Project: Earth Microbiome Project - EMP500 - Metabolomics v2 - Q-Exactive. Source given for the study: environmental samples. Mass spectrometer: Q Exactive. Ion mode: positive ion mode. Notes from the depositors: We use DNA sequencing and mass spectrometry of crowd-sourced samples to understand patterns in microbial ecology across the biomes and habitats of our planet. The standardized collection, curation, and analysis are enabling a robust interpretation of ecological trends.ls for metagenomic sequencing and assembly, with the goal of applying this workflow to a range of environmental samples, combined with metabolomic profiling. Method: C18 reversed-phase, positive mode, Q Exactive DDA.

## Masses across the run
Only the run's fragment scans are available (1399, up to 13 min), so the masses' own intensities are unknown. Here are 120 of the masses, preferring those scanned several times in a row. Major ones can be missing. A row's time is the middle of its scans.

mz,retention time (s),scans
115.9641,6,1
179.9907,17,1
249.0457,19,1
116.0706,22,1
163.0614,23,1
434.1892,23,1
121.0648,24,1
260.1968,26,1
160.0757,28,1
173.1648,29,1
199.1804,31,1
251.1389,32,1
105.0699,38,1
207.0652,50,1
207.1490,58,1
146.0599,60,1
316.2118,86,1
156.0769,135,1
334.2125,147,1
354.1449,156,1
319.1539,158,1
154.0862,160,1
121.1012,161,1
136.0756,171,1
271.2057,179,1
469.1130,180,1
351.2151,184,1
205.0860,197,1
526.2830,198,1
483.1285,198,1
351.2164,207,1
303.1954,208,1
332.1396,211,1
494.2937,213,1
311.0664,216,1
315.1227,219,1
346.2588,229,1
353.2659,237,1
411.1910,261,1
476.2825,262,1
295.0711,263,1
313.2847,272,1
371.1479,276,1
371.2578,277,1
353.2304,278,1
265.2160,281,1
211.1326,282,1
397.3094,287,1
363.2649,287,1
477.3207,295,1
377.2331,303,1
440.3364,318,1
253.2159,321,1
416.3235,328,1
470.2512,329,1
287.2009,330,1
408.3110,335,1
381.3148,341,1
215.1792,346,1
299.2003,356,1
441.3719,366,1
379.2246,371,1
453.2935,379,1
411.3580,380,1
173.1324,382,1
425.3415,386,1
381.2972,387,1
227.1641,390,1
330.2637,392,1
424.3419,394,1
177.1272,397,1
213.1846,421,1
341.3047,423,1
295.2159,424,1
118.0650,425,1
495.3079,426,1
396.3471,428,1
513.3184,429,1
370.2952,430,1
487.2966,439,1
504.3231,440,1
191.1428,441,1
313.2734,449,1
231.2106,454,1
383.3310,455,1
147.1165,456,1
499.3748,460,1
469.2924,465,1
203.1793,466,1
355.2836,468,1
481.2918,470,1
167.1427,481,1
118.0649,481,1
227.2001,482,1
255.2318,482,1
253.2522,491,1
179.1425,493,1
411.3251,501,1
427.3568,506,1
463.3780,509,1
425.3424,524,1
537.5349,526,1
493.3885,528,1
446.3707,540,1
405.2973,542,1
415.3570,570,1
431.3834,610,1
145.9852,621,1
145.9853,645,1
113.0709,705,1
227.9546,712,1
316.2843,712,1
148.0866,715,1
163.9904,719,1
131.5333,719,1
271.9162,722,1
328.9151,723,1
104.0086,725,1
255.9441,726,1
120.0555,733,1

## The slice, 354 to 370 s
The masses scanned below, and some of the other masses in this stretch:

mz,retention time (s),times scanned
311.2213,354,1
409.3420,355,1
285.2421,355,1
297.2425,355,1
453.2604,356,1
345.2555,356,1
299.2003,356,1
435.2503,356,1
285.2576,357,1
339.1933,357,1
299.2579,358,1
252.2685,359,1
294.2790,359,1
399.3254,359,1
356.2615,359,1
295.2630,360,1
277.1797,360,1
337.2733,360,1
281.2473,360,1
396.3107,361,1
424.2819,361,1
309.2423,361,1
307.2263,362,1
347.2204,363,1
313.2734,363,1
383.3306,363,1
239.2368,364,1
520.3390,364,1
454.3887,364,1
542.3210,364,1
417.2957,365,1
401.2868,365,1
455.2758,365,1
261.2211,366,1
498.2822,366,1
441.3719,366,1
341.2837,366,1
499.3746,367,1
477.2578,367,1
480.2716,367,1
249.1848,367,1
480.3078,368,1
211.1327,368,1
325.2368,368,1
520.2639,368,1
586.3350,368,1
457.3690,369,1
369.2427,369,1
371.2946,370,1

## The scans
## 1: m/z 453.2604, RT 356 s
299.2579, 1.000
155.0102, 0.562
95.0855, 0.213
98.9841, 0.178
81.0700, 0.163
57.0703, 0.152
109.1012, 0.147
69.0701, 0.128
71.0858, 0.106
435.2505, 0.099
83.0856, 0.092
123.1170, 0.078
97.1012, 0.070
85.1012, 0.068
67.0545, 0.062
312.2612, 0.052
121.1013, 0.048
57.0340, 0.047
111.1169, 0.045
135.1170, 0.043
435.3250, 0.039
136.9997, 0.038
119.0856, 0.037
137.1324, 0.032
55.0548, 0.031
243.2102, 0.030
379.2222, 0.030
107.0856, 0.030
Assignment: Ion formula probably C21H42O8P+. Class: Glycerophospholipids.
Peak formulas, by exact mass: 435.2505 C21H40O7P+ loss of H2O; 299.2579 C18H35O3+; 155.0102 C3H8O5P+; 123.1170 C9H15+; 111.1169 C8H15+; 109.1012 C8H13+; 98.9841 H4O4P+; 97.1012 C7H13+; 95.0855 C7H11+; 85.1012 C6H13+; 83.0856 C6H11+; 81.0700 C6H9+; 71.0858 C5H11+; 69.0701 C5H9+; 67.0545 C5H7+; 57.0703 C4H9+; 57.0340 C3H5O+

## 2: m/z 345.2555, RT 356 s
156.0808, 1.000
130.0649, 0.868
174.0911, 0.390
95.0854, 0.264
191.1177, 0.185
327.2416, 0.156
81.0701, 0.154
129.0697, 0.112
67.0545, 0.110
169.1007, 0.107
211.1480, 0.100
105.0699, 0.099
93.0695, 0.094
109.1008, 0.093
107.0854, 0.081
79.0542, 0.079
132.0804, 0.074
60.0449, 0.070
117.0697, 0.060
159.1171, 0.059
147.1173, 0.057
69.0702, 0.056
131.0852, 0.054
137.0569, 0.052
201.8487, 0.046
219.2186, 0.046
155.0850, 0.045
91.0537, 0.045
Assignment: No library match. Formula: undetermined. Low-mass fragments fit 169.1007 C13H13+, 159.1171 C12H15+, 156.0808 C11H10N+, 132.0804 C9H10N+, 131.0852 C10H11+, 130.0649 C9H8N+, 129.0697 C10H9+, 117.0697 C9H9+, 109.1008 C8H13+, 107.0854 C8H11+, 105.0699 C8H9+, 95.0854 C7H11+, 93.0695 C7H9+, 81.0701 C6H9+, 79.0542 C6H7+, 69.0702 C5H9+, 67.0545 C5H7+, 60.0449 C2H6NO+.

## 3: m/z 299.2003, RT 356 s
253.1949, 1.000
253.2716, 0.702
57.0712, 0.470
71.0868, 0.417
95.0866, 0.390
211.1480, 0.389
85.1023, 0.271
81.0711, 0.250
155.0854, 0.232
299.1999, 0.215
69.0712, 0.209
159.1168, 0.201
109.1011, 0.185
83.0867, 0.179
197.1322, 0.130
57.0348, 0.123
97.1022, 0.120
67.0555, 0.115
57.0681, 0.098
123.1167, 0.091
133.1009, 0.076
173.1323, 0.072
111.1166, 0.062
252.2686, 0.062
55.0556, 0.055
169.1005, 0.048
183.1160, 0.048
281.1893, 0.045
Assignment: Composition C20H27O2+; not identified further.

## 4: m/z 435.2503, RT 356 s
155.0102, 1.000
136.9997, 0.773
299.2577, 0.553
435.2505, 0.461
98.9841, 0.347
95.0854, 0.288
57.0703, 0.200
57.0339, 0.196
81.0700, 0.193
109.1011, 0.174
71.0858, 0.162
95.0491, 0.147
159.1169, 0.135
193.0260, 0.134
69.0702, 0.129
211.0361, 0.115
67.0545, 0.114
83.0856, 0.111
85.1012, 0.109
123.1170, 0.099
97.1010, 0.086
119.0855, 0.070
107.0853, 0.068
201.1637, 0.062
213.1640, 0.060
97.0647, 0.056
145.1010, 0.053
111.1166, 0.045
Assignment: Tentatively the lipid LPG 15:0 (C21H43O9P, [M+H-2H2O]+).
Peak formulas, by exact mass: 435.2505 precursor; 299.2577 C18H35O3+; 213.1640 C16H21+; 211.0361 C6H12O6P+; 201.1637 C15H21+; 193.0260 C6H10O5P+; 159.1169 C12H15+; 155.0102 C3H8O5P+; 145.1010 C11H13+; 136.9997 C3H6O4P+; 123.1170 C9H15+; 119.0855 C9H11+; 111.1166 C8H15+; 109.1011 C8H13+; 107.0853 C8H11+; 98.9841 H4O4P+; 97.1010 C7H13+; 97.0647 C6H9O+; 95.0854 C7H11+; 95.0491 C6H7O+; 85.1012 C6H13+; 83.0856 C6H11+; 81.0700 C6H9+; 71.0858 C5H11+; 69.0702 C5H9+; 67.0545 C5H7+; 57.0703 C4H9+; 57.0339 C3H5O+

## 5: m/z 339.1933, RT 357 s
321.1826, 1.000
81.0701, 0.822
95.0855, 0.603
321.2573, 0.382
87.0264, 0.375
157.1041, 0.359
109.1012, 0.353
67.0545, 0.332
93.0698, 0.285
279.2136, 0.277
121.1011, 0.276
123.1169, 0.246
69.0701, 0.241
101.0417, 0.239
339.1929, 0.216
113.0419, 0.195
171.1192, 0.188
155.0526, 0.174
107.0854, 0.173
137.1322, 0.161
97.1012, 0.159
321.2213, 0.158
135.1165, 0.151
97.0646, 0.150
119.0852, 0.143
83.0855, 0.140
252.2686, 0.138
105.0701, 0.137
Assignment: Composition C20H28NaO3+; not identified further.
Peak formulas, by exact mass: 339.1929 precursor; 321.1826 C20H26NaO2+ loss of H2O; 137.1322 C10H17+; 123.1169 C9H15+; 119.0852 C9H11+; 109.1012 C8H13+; 107.0854 C8H11+; 105.0701 C8H9+; 97.1012 C7H13+; 97.0646 C6H9O+; 95.0855 C7H11+; 93.0698 C7H9+; 83.0855 C6H11+; 81.0701 C6H9+; 69.0701 C5H9+; 67.0545 C5H7+

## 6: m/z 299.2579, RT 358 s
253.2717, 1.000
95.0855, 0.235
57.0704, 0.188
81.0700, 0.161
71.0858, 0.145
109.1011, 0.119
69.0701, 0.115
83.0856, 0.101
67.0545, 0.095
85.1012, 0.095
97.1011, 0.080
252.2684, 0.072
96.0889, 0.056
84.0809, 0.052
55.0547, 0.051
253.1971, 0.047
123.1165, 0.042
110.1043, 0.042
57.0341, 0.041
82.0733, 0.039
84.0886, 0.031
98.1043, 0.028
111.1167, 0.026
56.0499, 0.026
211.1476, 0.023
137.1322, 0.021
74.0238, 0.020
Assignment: Composition C18H35O3+; not identified further.
Peak formulas, by exact mass: 123.1165 C9H15+; 109.1011 C8H13+; 97.1011 C7H13+; 95.0855 C7H11+; 85.1012 C6H13+; 83.0856 C6H11+; 81.0700 C6H9+; 71.0858 C5H11+; 69.0701 C5H9+; 67.0545 C5H7+; 57.0704 C4H9+; 57.0341 C3H5O+; 55.0547 C4H7+

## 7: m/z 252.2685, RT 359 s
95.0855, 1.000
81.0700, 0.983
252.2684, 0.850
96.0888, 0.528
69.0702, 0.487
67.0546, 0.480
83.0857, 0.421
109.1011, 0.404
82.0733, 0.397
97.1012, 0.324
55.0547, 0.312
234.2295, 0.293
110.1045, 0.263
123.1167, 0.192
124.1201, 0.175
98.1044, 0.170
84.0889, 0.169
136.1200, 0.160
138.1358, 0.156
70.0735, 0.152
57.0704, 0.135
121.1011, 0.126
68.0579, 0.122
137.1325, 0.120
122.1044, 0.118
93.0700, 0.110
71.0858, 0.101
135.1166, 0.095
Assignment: Ion formula probably C17H34N+.
Peak formulas, by exact mass: 252.2684 precursor; 137.1325 C10H17+; 123.1167 C9H15+; 109.1011 C8H13+; 97.1012 C7H13+; 95.0855 C7H11+; 93.0700 C7H9+; 83.0857 C6H11+; 81.0700 C6H9+; 71.0858 C5H11+; 69.0702 C5H9+; 67.0546 C5H7+; 57.0704 C4H9+; 55.0547 C4H7+

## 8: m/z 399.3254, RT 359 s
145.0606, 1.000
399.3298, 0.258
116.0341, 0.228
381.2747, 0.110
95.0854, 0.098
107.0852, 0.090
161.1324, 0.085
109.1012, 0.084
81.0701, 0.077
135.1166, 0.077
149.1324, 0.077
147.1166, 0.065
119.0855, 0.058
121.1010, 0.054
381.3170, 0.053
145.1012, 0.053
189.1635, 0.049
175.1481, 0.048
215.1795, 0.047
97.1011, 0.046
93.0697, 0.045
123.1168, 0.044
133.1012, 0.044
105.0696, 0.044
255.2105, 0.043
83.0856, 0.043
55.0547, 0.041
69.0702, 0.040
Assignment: Composition C27H43O2+; not identified further. Some main peaks are unassigned, so the spectrum may be mixed.

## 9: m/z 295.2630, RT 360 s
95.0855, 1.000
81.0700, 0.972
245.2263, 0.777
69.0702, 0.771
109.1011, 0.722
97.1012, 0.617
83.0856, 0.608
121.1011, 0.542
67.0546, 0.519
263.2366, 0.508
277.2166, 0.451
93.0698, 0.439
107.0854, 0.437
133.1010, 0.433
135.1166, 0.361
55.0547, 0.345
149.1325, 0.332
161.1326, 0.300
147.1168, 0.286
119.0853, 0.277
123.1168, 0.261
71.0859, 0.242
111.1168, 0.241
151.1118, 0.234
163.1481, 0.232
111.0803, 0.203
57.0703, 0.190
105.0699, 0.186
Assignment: Tentatively the lipid FA 18:1;O methyl ester (C19H36O3, [M+H-H2O]+).
Peak formulas, by exact mass: 263.2366 C18H31O+ loss of CH4O; 245.2263 C18H29+; 163.1481 C12H19+; 161.1326 C12H17+; 151.1118 C10H15O+; 149.1325 C11H17+; 147.1168 C11H15+; 123.1168 C9H15+; 119.0853 C9H11+; 111.1168 C8H15+; 111.0803 C7H11O+; 109.1011 C8H13+; 107.0854 C8H11+; 105.0699 C8H9+; 97.1012 C7H13+; 95.0855 C7H11+; 93.0698 C7H9+; 83.0856 C6H11+; 81.0700 C6H9+; 71.0859 C5H11+; 69.0702 C5H9+; 67.0546 C5H7+; 57.0703 C4H9+; 55.0547 C4H7+

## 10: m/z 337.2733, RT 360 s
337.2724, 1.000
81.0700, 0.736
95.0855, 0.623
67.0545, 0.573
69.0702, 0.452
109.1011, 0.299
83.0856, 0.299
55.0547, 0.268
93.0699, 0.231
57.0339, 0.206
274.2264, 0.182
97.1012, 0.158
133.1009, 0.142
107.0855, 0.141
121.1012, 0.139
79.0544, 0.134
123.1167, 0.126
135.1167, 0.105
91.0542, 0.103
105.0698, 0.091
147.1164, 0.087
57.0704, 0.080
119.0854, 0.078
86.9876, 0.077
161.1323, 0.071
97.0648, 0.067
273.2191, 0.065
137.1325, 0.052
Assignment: Likely the lipid MG 18:2 (C21H38O4, [M+H-H2O]+).
Peak formulas, by exact mass: 337.2724 precursor; 161.1323 C12H17+; 147.1164 C11H15+; 137.1325 C10H17+; 123.1167 C9H15+; 119.0854 C9H11+; 109.1011 C8H13+; 107.0855 C8H11+; 105.0698 C8H9+; 97.1012 C7H13+; 97.0648 C6H9O+; 95.0855 C7H11+; 93.0699 C7H9+; 91.0542 C7H7+; 83.0856 C6H11+; 81.0700 C6H9+; 79.0544 C6H7+; 69.0702 C5H9+; 67.0545 C5H7+; 57.0704 C4H9+; 57.0339 C3H5O+; 55.0547 C4H7+

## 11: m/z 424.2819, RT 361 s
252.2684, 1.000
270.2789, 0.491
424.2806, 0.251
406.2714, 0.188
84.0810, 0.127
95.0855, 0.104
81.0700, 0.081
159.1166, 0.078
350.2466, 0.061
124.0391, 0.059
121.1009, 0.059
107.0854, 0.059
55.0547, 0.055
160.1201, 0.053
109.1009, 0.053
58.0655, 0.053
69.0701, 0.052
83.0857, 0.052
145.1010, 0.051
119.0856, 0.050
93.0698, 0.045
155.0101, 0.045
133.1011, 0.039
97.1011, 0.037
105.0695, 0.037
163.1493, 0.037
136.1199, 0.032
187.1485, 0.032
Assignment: Tentatively the lipid LPE O-15:1 (C20H42NO6P, [M+H]+).
Peak formulas, by exact mass: 424.2806 precursor; 406.2714 C20H41NO5P+ loss of H2O; 270.2789 C17H36NO+; 252.2684 C17H34N+; 159.1166 C12H15+; 155.0101 C3H8O5P+; 145.1010 C11H13+; 124.0391 C6H6NO2+; 119.0856 C9H11+; 109.1009 C8H13+; 107.0854 C8H11+; 95.0855 C7H11+; 93.0698 C7H9+; 84.0810 C5H10N+; 83.0857 C6H11+; 81.0700 C6H9+; 69.0701 C5H9+; 58.0655 C3H8N+; 55.0547 C4H7+

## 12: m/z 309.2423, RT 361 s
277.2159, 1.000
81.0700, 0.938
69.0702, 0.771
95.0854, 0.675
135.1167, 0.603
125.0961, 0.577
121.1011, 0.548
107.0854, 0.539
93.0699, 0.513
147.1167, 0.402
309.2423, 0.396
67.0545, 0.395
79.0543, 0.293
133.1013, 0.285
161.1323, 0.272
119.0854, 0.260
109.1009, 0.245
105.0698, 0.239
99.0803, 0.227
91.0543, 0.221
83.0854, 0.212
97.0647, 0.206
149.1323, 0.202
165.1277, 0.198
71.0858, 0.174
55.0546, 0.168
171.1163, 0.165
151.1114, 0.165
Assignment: Tentatively the lipid FA 18:3;O methyl ester (C19H32O3, [M+H]+).
Peak formulas, by exact mass: 309.2423 precursor; 277.2159 C18H29O2+ loss of CH4O; 165.1277 C11H17O+; 161.1323 C12H17+; 151.1114 C10H15O+; 149.1323 C11H17+; 147.1167 C11H15+; 125.0961 C8H13O+; 119.0854 C9H11+; 109.1009 C8H13+; 107.0854 C8H11+; 105.0698 C8H9+; 99.0803 C6H11O+; 97.0647 C6H9O+; 95.0854 C7H11+; 93.0699 C7H9+; 91.0543 C7H7+; 83.0854 C6H11+; 81.0700 C6H9+; 79.0543 C6H7+; 71.0858 C5H11+; 69.0702 C5H9+; 67.0545 C5H7+; 55.0546 C4H7+

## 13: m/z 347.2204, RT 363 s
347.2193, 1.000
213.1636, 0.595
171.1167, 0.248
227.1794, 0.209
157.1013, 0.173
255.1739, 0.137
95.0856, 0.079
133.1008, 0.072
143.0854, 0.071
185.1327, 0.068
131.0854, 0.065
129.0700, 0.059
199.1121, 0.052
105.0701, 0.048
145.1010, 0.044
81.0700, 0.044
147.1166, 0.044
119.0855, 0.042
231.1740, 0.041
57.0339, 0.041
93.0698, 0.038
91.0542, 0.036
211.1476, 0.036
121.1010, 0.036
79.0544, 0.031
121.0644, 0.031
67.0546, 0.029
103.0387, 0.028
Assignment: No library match. Candidate ion formulas, none certain: C21H31O4+ 0.50. Low-mass fragments fit 171.1167 C13H15+, 157.1013 C12H13+, 147.1166 C11H15+, 145.1010 C11H13+, 143.0854 C11H11+, 131.0854 C10H11+, 129.0700 C10H9+, 121.0644 C8H9O+, 119.0855 C9H11+, 105.0701 C8H9+, 95.0856 C7H11+, 93.0698 C7H9+, 91.0542 C7H7+, 81.0700 C6H9+, 79.0544 C6H7+, 57.0339 C3H5O+.

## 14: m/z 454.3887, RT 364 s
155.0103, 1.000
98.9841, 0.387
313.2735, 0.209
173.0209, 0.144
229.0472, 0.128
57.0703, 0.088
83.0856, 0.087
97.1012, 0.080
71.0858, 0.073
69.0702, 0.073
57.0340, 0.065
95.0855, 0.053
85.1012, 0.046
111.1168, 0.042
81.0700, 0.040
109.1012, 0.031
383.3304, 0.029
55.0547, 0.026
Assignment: Composition C27H52NO4+; not identified further. A better scan would help confirm this. Some main peaks are unassigned, so the spectrum may be mixed.

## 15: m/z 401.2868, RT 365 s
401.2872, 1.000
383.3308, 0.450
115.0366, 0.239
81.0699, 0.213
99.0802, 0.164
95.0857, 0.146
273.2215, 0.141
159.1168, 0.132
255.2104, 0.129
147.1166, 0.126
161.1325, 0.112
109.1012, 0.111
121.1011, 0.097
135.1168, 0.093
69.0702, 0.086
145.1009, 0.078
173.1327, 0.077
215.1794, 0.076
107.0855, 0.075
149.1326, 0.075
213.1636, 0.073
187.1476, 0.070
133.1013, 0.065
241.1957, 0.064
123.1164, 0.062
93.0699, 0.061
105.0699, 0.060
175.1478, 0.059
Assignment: Ion C20H42NaO6+, likely [M+Na]+ of C20H42O6; structure open. A better scan would help confirm this.
Peak formulas, by exact mass: 401.2872 precursor; 273.2215 C19H29O+; 215.1794 C16H23+; 213.1636 C16H21+; 187.1476 C14H19+; 175.1478 C13H19+; 173.1327 C13H17+; 161.1325 C12H17+; 159.1168 C12H15+; 149.1326 C11H17+; 147.1166 C11H15+; 145.1009 C11H13+; 123.1164 C9H15+; 115.0366 C3H8NaO3+; 109.1012 C8H13+; 107.0855 C8H11+; 105.0699 C8H9+; 99.0802 C6H11O+; 95.0857 C7H11+; 93.0699 C7H9+; 81.0699 C6H9+; 69.0702 C5H9+

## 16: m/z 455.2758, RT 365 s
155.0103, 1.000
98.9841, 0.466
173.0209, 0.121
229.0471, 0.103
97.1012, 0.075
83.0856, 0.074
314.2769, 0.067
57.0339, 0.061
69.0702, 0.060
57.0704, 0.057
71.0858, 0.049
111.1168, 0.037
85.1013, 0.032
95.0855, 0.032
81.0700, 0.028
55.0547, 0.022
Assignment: Tentatively the lipid LPG O-15:1 (C21H43O8P, [M+H]+).
Peak formulas, by exact mass: 229.0471 C6H14O7P+; 173.0209 C3H10O6P+; 155.0103 C3H8O5P+; 98.9841 H4O4P+; 97.1012 C7H13+; 83.0856 C6H11+; 71.0858 C5H11+; 69.0702 C5H9+; 57.0704 C4H9+; 57.0339 C3H5O+

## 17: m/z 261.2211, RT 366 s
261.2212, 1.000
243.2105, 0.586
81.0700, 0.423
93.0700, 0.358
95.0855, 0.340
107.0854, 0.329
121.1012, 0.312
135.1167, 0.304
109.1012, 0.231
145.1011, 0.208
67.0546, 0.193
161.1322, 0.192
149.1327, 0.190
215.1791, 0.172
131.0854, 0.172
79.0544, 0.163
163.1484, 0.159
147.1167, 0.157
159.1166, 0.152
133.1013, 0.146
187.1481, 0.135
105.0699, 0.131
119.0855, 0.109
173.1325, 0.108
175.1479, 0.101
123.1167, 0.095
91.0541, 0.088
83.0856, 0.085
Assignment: Tentatively the lipid FA 18:3 (C18H30O2, [M+H-H2O]+).
Peak formulas, by exact mass: 261.2212 precursor; 243.2105 C18H27+ loss of H2O; 215.1791 C16H23+ loss of C2H6O; 187.1481 C14H19+ loss of C4H10O; 175.1479 C13H19+ loss of C5H10O; 173.1325 C13H17+ loss of C5H12O; 163.1484 C12H19+ loss of C6H10O; 161.1322 C12H17+; 159.1166 C12H15+; 149.1327 C11H17+; 147.1167 C11H15+; 145.1011 C11H13+; 131.0854 C10H11+; 123.1167 C9H15+; 119.0855 C9H11+; 109.1012 C8H13+; 107.0854 C8H11+; 105.0699 C8H9+; 95.0855 C7H11+; 93.0700 C7H9+; 91.0541 C7H7+; 83.0856 C6H11+; 81.0700 C6H9+; 79.0544 C6H7+; 67.0546 C5H7+

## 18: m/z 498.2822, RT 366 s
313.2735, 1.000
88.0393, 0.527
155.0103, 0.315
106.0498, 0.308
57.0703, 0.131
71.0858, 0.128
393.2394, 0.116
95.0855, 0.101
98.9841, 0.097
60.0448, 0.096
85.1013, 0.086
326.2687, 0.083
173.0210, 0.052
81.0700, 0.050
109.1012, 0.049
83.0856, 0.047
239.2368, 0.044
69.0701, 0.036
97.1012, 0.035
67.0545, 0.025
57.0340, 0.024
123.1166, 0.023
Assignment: Tentatively the lipid LPS 16:0 (C22H44NO9P, [M+H]+).
Peak formulas, by exact mass: 393.2394 C19H38O6P+; 326.2687 C19H36NO3+; 313.2735 C19H37O3+; 239.2368 C16H31O+; 173.0210 C3H10O6P+; 155.0103 C3H8O5P+; 109.1012 C8H13+; 106.0498 C3H8NO3+; 98.9841 H4O4P+; 95.0855 C7H11+; 88.0393 C3H6NO2+; 85.1013 C6H13+; 83.0856 C6H11+; 81.0700 C6H9+; 71.0858 C5H11+; 60.0448 C2H6NO+; 57.0703 C4H9+

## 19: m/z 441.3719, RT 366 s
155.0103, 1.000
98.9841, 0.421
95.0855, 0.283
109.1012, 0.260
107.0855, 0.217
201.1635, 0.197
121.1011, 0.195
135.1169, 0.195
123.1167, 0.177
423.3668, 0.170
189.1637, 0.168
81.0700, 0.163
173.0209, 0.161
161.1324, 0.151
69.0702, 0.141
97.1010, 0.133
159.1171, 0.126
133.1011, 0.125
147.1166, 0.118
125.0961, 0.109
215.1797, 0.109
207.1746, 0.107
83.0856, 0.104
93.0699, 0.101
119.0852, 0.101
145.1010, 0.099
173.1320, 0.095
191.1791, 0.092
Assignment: Composition C30H49O2+; not identified further. Class: Prenol lipids.
Peak formulas, by exact mass: 215.1797 C16H23+; 207.1746 C14H23O+; 201.1635 C15H21+; 191.1791 C14H23+; 189.1637 C14H21+; 173.1320 C13H17+; 161.1324 C12H17+; 159.1171 C12H15+; 147.1166 C11H15+; 145.1010 C11H13+; 125.0961 C8H13O+; 123.1167 C9H15+; 119.0852 C9H11+; 109.1012 C8H13+; 107.0855 C8H11+; 97.1010 C7H13+; 95.0855 C7H11+; 93.0699 C7H9+; 83.0856 C6H11+; 81.0700 C6H9+; 69.0702 C5H9+

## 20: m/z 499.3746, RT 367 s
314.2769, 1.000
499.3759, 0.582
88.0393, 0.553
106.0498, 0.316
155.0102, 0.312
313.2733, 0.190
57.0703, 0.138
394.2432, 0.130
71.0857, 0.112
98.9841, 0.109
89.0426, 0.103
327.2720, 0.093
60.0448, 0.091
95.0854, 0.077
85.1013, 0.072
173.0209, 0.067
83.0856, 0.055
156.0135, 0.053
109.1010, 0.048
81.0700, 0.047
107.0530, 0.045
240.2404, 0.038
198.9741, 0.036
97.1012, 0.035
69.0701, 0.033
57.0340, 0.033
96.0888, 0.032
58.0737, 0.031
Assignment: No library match. Formula: undetermined. Low-mass fragments fit 106.0498 C3H8NO3+, 95.0854 C7H11+, 88.0393 C3H6NO2+, 85.1013 C6H13+, 83.0856 C6H11+, 71.0857 C5H11+, 60.0448 C2H6NO+, 57.0703 C4H9+.

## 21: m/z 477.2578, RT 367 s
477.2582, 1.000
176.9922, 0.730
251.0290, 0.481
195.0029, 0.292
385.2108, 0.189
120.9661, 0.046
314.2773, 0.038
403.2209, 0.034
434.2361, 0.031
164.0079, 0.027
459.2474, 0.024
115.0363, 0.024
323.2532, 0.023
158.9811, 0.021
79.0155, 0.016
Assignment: Elutes with scan 16, and the two masses fit one molecule, C21H43O8P, as [M+H]+ there and [M+Na]+ here. Tentatively the lipid LPG O-15:1 (C21H43O8P, [M+Na]+).
Peak formulas, by exact mass: 477.2582 precursor; 403.2209 C18H37NaO6P+ loss of C3H6O2; 385.2108 C18H35NaO5P+ loss of C3H8O3; 251.0290 C6H13NaO7P+; 195.0029 C3H9NaO6P+; 176.9922 C3H7NaO5P+

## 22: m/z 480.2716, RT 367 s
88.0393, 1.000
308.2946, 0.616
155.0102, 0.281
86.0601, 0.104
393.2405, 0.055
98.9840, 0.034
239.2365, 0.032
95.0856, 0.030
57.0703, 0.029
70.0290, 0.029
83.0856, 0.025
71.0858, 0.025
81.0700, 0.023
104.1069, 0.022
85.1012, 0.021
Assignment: Ion formula probably C22H43NO8P+.
Peak formulas, by exact mass: 393.2405 C19H38O6P+ loss of C3H5NO2; 308.2946 C20H38NO+; 155.0102 C3H8O5P+; 88.0393 C3H6NO2+; 86.0601 C4H8NO+

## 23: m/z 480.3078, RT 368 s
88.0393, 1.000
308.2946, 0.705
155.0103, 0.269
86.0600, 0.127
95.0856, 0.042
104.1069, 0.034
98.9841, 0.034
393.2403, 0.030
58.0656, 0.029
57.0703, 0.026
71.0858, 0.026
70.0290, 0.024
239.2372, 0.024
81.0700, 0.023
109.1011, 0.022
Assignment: Ion C23H47NO7P+, likely [M+H]+ of C23H46NO7P; structure open.
Possible structures for C23H46NO7P [M+H]+ (probability): 18% GP-NAE 18:1, CCCCCCCCC=CCCCCCCCC(=O)NCCOP(=O)(O)OCC(O)CO; 5% CCCCCCCCC=CCCCCCCCCOCCOP(=O)(O)OCC(N)C(=O)O; 77% none of these
Peak formulas, by exact mass: 308.2946 C20H38NO+; 155.0103 C3H8O5P+; 95.0856 C7H11+; 88.0393 C3H6NO2+; 86.0600 C4H8NO+

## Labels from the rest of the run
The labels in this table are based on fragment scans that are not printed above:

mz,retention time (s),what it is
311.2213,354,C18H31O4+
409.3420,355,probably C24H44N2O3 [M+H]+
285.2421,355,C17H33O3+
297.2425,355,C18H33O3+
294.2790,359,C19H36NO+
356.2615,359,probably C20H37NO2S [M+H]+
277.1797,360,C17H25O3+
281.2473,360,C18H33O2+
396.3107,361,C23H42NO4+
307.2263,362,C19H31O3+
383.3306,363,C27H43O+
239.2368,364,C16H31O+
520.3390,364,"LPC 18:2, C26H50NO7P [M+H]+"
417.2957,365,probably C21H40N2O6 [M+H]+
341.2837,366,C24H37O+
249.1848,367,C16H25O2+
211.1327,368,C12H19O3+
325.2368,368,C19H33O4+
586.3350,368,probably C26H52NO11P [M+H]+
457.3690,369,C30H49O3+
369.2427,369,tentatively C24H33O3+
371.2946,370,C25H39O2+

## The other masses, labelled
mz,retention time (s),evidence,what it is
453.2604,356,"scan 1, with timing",probably [M+H-H2O]+ of the molecule that gives 435.2503 (tentatively LPG 15:0)
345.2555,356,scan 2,no label
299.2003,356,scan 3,probably C20H27O2+
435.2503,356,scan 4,"tentatively LPG 15:0, C21H43O9P [M+H-2H2O]+"
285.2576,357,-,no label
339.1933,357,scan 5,C20H28NaO3+
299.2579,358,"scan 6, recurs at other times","C18H35O3+ (perhaps background, or a peak's tail)"
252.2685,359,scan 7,tentatively C17H34N+
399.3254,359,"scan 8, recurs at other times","probably C27H43O2+ (the spectrum may be mixed) (perhaps background, or a peak's tail)"
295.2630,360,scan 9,"tentatively FA 18:1;O methyl ester, C19H36O3 [M+H-H2O]+"
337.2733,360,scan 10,"likely MG 18:2, C21H38O4 [M+H-H2O]+"
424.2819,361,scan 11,"tentatively LPE O-15:1, C20H42NO6P [M+H]+"
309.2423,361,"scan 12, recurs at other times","tentatively FA 18:3;O methyl ester, C19H32O3 [M+H]+ (perhaps background, or a peak's tail)"
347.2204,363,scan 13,no label
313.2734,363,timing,probably [M+H]+ of the molecule that gives 295.2630 (tentatively FA 18:1;O methyl ester)
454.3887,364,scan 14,probably C27H52NO4+ (the spectrum may be mixed)
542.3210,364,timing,probably [M+Na]+ of the molecule that gives 520.3390 (LPC 18:2)
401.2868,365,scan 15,probably C20H42O6 [M+Na]+
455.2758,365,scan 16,"tentatively LPG O-15:1, C21H43O8P [M+H]+"
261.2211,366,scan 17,"tentatively FA 18:3, C18H30O2 [M+H-H2O]+"
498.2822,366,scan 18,"tentatively LPS 16:0, C22H44NO9P [M+H]+"
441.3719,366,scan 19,C30H49O2+
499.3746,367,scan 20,no label
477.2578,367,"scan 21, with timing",probably [M+Na]+ of the molecule that gives 455.2758 (tentatively LPG O-15:1)
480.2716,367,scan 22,tentatively C22H43NO8P+
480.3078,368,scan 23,probably C23H46NO7P [M+H]+
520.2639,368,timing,probably [M+Na]+ of the molecule that gives 498.2822 (tentatively LPS 16:0)

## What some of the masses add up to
- At 356 s, 2 masses probably come from one molecule, tentatively LPG 15:0 (C21H43O9P): 435.2503 [M+H-2H2O]+ and 453.2604 [M+H-H2O]+.
- At 360 s, 2 masses probably come from one molecule, tentatively FA 18:1;O methyl ester (C19H36O3): 295.2630 [M+H-H2O]+ and 313.2734 [M+H]+.
- At 364 s, 2 masses probably come from one molecule, LPC 18:2 (C26H50NO7P): 520.3390 [M+H]+ and 542.3210 [M+Na]+.
- At 365 s, 2 masses probably come from one molecule, tentatively LPG O-15:1 (C21H43O8P): 455.2758 [M+H]+ and 477.2578 [M+Na]+.
- At 366 s, 2 masses probably come from one molecule, tentatively LPS 16:0 (C22H44NO9P): 498.2822 [M+H]+ and 520.2639 [M+Na]+.